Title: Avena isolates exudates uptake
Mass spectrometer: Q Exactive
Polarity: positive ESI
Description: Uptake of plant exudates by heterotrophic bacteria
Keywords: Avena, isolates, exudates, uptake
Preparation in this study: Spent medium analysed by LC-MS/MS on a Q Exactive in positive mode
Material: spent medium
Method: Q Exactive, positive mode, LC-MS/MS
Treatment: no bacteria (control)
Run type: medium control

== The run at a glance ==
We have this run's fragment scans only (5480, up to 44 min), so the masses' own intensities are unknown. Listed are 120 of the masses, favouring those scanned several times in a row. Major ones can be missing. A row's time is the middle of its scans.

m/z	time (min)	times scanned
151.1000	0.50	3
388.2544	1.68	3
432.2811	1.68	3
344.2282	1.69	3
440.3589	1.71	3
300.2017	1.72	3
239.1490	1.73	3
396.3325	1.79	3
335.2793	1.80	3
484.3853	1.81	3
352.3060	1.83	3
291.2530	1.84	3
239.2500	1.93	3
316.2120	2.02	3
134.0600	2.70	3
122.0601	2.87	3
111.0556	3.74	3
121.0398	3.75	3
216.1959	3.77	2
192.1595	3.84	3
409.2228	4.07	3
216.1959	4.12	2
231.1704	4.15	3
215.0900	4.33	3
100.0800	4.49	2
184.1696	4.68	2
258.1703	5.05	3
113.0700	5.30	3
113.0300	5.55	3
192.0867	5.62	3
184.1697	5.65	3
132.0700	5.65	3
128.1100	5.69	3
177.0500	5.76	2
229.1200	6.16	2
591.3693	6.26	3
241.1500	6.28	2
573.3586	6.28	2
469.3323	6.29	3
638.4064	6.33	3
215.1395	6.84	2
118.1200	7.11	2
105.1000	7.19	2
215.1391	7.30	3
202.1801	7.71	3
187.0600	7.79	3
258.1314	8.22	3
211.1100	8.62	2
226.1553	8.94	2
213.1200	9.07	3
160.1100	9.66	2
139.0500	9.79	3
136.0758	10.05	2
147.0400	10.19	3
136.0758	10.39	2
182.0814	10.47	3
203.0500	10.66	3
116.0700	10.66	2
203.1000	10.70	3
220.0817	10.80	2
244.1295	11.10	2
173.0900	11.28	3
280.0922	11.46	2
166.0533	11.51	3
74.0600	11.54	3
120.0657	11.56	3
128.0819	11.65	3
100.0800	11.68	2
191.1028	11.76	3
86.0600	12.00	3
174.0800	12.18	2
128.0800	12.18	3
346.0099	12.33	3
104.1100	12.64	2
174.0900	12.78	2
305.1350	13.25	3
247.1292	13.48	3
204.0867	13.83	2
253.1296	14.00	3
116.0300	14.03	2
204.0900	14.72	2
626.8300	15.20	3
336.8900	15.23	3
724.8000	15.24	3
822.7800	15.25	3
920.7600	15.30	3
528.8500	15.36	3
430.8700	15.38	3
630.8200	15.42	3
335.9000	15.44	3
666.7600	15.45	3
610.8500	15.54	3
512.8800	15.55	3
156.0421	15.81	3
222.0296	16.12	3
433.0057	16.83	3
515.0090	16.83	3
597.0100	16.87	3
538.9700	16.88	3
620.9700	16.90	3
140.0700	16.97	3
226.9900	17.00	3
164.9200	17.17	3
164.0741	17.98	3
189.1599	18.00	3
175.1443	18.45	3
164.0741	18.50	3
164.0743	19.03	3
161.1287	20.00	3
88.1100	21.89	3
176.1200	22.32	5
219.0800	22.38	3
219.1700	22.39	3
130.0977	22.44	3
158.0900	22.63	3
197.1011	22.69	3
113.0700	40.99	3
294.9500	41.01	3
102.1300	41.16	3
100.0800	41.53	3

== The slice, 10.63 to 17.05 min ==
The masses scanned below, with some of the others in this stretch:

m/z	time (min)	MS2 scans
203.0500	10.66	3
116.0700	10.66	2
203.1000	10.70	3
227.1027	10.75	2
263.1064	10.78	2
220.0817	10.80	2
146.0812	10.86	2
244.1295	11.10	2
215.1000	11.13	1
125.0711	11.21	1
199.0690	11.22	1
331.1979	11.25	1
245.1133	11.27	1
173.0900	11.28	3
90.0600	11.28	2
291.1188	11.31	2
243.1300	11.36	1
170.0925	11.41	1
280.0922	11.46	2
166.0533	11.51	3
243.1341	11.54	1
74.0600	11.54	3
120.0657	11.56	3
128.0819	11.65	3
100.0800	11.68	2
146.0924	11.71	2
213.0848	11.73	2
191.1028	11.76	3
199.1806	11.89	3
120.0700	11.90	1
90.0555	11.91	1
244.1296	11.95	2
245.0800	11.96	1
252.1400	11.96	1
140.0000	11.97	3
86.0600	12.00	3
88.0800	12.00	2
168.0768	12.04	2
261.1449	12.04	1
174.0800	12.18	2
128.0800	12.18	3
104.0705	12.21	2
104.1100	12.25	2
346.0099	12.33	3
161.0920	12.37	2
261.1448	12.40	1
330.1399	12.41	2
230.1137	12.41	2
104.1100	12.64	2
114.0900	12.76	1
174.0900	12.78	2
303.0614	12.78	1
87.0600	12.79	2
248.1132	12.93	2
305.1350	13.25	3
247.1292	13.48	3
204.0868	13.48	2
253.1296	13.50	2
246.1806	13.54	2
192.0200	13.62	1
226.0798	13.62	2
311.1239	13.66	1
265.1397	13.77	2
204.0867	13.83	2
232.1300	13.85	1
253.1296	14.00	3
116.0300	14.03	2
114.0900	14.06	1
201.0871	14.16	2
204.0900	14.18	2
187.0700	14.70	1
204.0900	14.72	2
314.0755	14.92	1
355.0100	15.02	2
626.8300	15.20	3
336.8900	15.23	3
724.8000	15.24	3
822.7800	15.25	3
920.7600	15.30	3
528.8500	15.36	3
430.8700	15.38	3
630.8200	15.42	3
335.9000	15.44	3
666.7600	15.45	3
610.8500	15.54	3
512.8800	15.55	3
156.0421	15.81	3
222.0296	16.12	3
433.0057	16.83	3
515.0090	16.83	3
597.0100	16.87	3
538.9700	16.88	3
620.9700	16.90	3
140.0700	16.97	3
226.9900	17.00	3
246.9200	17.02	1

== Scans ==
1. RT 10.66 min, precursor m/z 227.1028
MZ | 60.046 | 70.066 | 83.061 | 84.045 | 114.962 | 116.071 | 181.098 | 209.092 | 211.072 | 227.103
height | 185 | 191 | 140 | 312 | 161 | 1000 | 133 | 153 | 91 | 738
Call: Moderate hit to PyroGlu-Pro, O=C1CCC(C(=O)N2CCCC2C(=O)O)N1; C10H14N2O4 as [M+H]+. The formula is firmer than the structure.
Assigned peaks: 70.066 C4H8N+ loss of C6H7NO4 | 84.045 C4H6NO+ loss of C6H9NO3 | 116.071 C5H10NO2+ loss of C5H5NO2 | 181.098 C9H13N2O2+ loss of CH2O2 | 209.092 C10H13N2O3+ loss of H2O | 227.103 C10H15N2O4+ (precursor)

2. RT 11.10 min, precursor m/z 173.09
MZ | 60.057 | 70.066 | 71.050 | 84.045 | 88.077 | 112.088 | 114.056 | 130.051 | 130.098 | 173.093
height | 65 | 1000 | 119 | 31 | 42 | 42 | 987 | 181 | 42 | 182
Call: Unknown.

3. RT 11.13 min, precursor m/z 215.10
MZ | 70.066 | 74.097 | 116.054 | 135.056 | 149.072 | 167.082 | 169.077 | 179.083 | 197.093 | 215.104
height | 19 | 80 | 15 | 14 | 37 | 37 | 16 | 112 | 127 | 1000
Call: Fragments with one fitting formula: 74.097 C4H12N+, 70.066 C4H8N+.

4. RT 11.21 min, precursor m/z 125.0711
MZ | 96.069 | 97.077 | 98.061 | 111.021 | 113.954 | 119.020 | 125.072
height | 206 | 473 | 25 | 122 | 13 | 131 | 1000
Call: Fragments with one fitting formula: 98.061 C5H8NO+, 97.077 C5H9N2+.

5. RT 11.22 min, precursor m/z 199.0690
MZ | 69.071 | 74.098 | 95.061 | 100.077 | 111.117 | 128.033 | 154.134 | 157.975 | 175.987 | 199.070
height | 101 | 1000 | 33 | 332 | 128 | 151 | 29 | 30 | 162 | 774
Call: Fragments with one fitting formula: 100.077 C5H10NO+, 74.098 C4H12N+.

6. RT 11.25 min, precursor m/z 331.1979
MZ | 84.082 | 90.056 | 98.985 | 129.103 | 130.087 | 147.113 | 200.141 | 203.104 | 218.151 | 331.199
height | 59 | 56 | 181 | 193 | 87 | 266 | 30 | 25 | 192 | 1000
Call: Fragments with one fitting formula: 147.113 C6H15N2O2+, 130.087 C6H12NO2+, 129.103 C6H13N2O+, 90.056 C3H8NO2+, 84.082 C5H10N+. Commonly read as 84.082 (lysine or pipecolate immonium), though other structures fit.

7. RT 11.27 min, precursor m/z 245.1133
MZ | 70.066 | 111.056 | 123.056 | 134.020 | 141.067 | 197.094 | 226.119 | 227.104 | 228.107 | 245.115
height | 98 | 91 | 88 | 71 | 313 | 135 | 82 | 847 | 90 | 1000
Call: Fragments with one fitting formula: 141.067 C6H9N2O2+, 123.056 C6H7N2O+, 111.056 C5H7N2O+, 70.066 C4H8N+.

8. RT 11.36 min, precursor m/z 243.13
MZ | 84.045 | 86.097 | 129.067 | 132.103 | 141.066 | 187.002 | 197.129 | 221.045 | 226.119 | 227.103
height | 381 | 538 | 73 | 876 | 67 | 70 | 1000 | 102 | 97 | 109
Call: Fragments with one fitting formula: 86.097 C5H12N+, 84.045 C4H6NO+. Commonly read as 86.097 (leucine or isoleucine immonium), 84.045 (glutamate or glutamine fragment), though other structures fit.

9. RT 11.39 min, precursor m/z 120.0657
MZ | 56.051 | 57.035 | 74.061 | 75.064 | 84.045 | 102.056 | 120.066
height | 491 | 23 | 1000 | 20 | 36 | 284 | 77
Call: Neutral formula C4H9NO3 ([M+H]+); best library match threonine, SMILES CC(O)C(N)C(=O)O. Alternative with the same formula: N-Methylserine (CNC(CO)C(=O)O).
Assigned peaks: 56.051 C3H6N+ loss of CH2O2 + H2O | 57.035 C3H5O+ loss of CH5NO2 | 74.061 C3H8NO+ loss of CH2O2 | 84.045 C4H6NO+ loss of 2 H2O | 102.056 C4H8NO2+ loss of H2O | 120.066 C4H10NO3+ (precursor)

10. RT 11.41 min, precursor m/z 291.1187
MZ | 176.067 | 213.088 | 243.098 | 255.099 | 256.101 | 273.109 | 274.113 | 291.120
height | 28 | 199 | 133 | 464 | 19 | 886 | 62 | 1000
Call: Unknown.

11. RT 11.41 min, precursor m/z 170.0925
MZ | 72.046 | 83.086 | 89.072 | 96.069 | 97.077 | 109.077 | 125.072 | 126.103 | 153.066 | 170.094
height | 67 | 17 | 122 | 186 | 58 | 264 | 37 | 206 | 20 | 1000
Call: 3-methylhistidine, C7H11N3O2, [M+H]+, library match (level 2). SMILES Cn1cncc1CC(N)C(=O)O The isomer 1-Methyl-L-histidine (Cn1cnc(CC(N)C(=O)O)c1) fits about as well.
Assigned peaks: 97.077 C5H9N2+ loss of C2H3NO2 | 109.077 C6H9N2+ loss of CH3NO2 | 125.072 C6H9N2O+ loss of CH3NO | 126.103 C6H12N3+ loss of CO2 | 153.066 C7H9N2O2+ loss of NH3 | 170.094 C7H12N3O2+ (precursor)

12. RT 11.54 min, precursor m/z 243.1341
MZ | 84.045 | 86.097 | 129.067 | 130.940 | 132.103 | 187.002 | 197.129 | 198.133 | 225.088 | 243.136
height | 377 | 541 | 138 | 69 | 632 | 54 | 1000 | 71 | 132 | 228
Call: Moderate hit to PyroglutamylIsoleucine, CCC(C)C(NC(=O)C1CCC(=O)N1)C(=O)O; C11H18N2O4 as [M+H]+. The formula is firmer than the structure.
Assigned peaks: 86.097 C5H12N+ loss of C6H7NO4 | 129.067 C5H9N2O2+ loss of C6H10O2 | 132.103 C6H14NO2+ loss of C5H5NO2 | 197.129 C10H17N2O2+ loss of CH2O2 | 243.136 C11H19N2O4+ (precursor)

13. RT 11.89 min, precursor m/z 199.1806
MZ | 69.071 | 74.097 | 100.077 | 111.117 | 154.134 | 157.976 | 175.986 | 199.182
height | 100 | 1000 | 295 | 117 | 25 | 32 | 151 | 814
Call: Fragments with one fitting formula: 111.117 C8H15+, 100.077 C5H10NO+, 74.097 C4H12N+, 69.071 C5H9+.

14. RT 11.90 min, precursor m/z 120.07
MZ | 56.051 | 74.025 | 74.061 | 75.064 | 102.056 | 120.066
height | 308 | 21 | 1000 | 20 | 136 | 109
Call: Not annotated.

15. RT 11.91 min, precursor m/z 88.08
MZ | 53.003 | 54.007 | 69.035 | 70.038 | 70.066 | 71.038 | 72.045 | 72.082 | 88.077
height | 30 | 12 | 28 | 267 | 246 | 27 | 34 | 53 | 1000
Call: Unassigned.

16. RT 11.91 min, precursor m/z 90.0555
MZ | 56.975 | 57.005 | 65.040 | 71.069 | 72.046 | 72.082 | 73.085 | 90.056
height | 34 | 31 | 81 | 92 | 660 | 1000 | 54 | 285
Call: Fragments with one fitting formula: 72.046 C3H6NO+.

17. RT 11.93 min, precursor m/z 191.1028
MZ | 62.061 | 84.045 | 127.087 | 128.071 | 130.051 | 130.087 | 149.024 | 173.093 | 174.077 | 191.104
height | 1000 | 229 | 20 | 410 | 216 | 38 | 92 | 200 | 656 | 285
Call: Fragments with one fitting formula: 173.093 C7H13N2O3+, 130.051 C5H8NO3+, 128.071 C6H10NO2+, 84.045 C4H6NO+. Commonly read as 84.045 (glutamate or glutamine fragment), though other structures fit.

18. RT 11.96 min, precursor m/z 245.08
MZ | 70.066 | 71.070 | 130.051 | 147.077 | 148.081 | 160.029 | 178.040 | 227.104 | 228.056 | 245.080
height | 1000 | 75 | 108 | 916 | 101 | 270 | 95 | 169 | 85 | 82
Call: Fragments with one fitting formula: 70.066 C4H8N+. Commonly read as 70.066 (proline immonium), though other structures fit.

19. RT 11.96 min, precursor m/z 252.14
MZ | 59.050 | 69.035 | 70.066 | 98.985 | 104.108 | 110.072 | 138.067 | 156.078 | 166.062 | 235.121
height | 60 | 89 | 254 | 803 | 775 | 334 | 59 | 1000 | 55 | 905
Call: Fragments with one fitting formula: 104.108 C5H14NO+, 70.066 C4H8N+, 69.035 C4H5O+, 59.050 C3H7O+. Commonly read as 104.108 (choline), 70.066 (proline immonium), though other structures fit.

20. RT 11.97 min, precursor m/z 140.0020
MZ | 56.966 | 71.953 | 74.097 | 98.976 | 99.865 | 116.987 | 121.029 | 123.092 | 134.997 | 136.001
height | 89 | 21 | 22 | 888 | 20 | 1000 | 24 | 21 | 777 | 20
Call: Reads as inorganic or metal-containing ion. (p = 0.80)

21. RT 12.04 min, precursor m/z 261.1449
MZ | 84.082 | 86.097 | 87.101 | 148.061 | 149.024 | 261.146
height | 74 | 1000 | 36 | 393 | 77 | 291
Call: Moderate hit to Leu-Glu, CC(C)CC(N)C(=O)NC(CCC(=O)O)C(=O)O; C11H20N2O5 as [M+H]+. The formula is firmer than the structure. Could also be Isoleucylglutamate (CCC(C)C(N)C(=O)NC(CCC(=O)O)C(=O)O).
Assigned peaks: 84.082 C5H10N+ loss of C6H11NO5 | 86.097 C5H12N+ loss of C6H9NO5 | 148.061 C5H10NO4+ loss of C6H11NO | 261.146 C11H21N2O5+ (precursor)

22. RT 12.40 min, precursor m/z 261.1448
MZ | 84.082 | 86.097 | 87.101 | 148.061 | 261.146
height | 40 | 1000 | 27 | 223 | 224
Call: Level 2: Leu-Glu | C11H20N2O5 | [M+H]+ | C(=O)(O)CCC(NC(=O)C(N)CC(C)C)C(=O)O Alternative with the same formula: Isoleucylglutamate (CCC(C)C(N)C(=O)NC(CCC(=O)O)C(=O)O).
Assigned peaks: 84.082 C5H10N+ loss of C6H11NO5 | 86.097 C5H12N+ loss of C6H9NO5 | 148.061 C5H10NO4+ loss of C6H11NO | 261.146 C11H21N2O5+ (precursor)

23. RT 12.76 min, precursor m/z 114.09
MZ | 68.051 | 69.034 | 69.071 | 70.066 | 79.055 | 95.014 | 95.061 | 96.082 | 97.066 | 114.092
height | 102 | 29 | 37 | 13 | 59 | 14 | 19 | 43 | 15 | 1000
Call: Fragments with one fitting formula: 70.066 C4H8N+, 68.051 C4H6N+.

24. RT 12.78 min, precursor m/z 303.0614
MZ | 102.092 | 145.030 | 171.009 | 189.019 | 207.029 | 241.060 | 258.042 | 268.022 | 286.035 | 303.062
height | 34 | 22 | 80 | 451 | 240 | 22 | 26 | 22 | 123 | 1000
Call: Reads as metal adduct ion. (p = 0.61)

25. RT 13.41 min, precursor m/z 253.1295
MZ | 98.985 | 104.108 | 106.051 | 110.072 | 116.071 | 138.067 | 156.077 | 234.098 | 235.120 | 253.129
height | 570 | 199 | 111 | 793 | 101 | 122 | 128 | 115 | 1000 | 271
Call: Fragments with one fitting formula: 156.077 C6H10N3O2+, 138.067 C6H8N3O+, 116.071 C5H10NO2+, 106.051 C3H8NO3+, 104.108 C5H14NO+. Commonly read as 104.108 (choline), though other structures fit.

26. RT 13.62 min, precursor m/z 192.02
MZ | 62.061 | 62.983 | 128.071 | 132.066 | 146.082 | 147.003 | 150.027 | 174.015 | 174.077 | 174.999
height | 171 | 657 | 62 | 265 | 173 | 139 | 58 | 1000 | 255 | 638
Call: Not annotated.

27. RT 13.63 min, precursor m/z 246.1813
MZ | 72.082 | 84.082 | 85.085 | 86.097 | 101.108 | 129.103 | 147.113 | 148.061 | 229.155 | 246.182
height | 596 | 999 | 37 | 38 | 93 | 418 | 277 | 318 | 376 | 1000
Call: [M+H]+ of C11H23N3O3. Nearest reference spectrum Lysylvaline, CC(C)C(NC(=O)C(N)CCCCN)C(=O)O; the fit is partial, so an isomer is as likely.
Assigned peaks: 72.082 C4H10N+ loss of C7H14N2O3 | 84.082 C5H10N+ loss of C6H14N2O3 | 86.097 C5H12N+ loss of C6H12N2O3 | 101.108 C5H13N2+ loss of C6H11NO3 | 129.103 C6H13N2O+ loss of C5H11NO2 | 147.113 C6H15N2O2+ loss of C5H9NO | 229.155 C11H21N2O3+ loss of NH3 | 246.182 C11H24N3O3+ (precursor)

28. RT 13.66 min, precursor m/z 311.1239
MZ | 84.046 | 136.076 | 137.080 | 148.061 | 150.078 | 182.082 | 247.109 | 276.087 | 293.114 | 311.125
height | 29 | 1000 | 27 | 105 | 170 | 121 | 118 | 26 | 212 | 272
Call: Tentative: alpha-Glutamyl-Tyrosine (C14H18N2O6, [M+H]+), NC(CCC(=O)O)C(O)=NC(Cc1ccc(O)cc1)C(=O)O, or a close isomer.
Assigned peaks: 84.046 C4H6NO+ | 136.076 C8H10NO+ loss of C6H9NO5 | 182.082 C9H12NO3+ loss of C5H7NO3 | 247.109 C13H15N2O3+ loss of CH2O2 + H2O | 293.114 C14H17N2O5+ loss of H2O | 311.125 C14H19N2O6+ (precursor)

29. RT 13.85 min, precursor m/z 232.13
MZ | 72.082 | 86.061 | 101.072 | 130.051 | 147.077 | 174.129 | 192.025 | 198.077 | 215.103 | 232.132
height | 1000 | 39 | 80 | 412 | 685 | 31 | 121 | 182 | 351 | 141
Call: Fragments with one fitting formula: 147.077 C5H11N2O3+, 130.051 C5H8NO3+, 101.072 C4H9N2O+, 72.082 C4H10N+.

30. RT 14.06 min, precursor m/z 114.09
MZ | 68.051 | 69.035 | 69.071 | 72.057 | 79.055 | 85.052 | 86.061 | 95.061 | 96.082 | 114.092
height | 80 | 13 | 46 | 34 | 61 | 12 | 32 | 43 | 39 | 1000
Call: Fragments with one fitting formula: 68.051 C4H6N+.

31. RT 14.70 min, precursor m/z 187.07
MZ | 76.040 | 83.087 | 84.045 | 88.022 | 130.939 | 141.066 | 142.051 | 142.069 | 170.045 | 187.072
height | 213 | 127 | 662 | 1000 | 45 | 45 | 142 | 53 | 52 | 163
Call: Fragments with one fitting formula: 142.051 C6H8NO3+, 76.040 C2H6NO2+.

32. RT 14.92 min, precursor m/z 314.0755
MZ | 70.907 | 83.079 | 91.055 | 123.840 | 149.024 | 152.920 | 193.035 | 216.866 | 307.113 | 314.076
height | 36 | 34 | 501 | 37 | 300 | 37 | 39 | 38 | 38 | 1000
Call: Fragments with one fitting formula: 91.055 C7H7+. Commonly read as 91.055 (benzyl or tropylium), though other structures fit.

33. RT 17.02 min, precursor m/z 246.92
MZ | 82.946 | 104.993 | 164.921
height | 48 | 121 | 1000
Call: Reads as inorganic or metal-containing ion. (p = 0.65)

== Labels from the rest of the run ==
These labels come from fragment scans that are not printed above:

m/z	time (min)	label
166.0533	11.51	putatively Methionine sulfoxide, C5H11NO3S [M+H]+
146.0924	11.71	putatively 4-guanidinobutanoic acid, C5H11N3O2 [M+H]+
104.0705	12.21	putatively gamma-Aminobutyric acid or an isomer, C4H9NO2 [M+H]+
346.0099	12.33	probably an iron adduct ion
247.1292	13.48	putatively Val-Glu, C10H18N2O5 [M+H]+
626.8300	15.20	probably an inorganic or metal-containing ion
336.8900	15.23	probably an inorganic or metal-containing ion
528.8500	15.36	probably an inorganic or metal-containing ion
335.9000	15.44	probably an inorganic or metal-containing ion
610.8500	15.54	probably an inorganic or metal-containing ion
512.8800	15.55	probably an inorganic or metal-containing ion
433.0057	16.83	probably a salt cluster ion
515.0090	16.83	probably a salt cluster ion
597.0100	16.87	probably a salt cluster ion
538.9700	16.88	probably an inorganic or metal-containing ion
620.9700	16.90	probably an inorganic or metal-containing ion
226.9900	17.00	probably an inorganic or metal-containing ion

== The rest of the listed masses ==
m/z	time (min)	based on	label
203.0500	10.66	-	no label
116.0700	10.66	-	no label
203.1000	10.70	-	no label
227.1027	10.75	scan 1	tentatively PyroGlu-Pro or an isomer, C10H14N2O4 [M+H]+
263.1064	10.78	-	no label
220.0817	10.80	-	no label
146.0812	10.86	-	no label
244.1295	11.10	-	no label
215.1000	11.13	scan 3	no label
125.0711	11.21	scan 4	no label
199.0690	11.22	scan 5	no label
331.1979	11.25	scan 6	no label
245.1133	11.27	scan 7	no label
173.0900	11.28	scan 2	no label
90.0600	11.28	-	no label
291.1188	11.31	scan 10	no label
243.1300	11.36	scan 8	no label
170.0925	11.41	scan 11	putatively 3-methylhistidine or an isomer, C7H11N3O2 [M+H]+
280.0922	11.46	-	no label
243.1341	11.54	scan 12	tentatively PyroglutamylIsoleucine or an isomer, C11H18N2O4 [M+H]+
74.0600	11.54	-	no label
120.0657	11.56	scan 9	putatively threonine or an isomer, C4H9NO3 [M+H]+
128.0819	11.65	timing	probably [M+H-H2O]+ of the molecule that gives 146.0924 (putatively 4-guanidinobutanoic acid)
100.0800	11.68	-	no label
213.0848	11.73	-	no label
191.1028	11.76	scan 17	no label
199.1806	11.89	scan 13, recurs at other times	no label (perhaps background, or a peak's tail)
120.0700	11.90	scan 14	no label
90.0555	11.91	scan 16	no label
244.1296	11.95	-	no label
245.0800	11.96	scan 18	no label
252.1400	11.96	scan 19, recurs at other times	no label (perhaps background, or a peak's tail)
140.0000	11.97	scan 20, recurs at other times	probably an inorganic or metal-containing ion (perhaps background, or a peak's tail)
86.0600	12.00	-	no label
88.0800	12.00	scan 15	no label
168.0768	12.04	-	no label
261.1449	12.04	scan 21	tentatively Leu-Glu or an isomer, C11H20N2O5 [M+H]+
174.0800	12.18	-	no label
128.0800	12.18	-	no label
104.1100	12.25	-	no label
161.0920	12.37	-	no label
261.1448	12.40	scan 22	putatively Leu-Glu or an isomer, C11H20N2O5 [M+H]+
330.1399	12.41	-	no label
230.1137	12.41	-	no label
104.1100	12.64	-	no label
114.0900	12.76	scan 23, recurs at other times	no label (perhaps background, or a peak's tail)
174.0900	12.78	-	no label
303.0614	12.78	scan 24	probably a metal adduct ion
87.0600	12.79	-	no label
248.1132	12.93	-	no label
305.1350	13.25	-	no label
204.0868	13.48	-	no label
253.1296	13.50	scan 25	no label
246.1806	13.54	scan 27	tentatively Lysylvaline or an isomer, C11H23N3O3 [M+H]+
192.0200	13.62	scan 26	no label
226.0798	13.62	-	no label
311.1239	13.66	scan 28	tentatively alpha-Glutamyl-Tyrosine or an isomer, C14H18N2O6 [M+H]+
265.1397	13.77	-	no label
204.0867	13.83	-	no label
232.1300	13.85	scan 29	no label
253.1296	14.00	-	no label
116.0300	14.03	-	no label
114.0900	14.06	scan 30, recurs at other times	no label (perhaps background, or a peak's tail)
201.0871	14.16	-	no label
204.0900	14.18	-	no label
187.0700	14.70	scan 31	no label
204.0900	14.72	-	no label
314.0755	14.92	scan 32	no label
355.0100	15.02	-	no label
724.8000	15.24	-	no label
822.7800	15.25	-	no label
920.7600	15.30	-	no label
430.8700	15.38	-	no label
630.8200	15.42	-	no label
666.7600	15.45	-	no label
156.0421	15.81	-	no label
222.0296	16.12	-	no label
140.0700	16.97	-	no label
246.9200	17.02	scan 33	probably an inorganic or metal-containing ion

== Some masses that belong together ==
- At 11.71 min, 2 masses probably come from one molecule, putatively 4-guanidinobutanoic acid (C5H11N3O2): 146.0924 [M+H]+ and 128.0819 [M+H-H2O]+.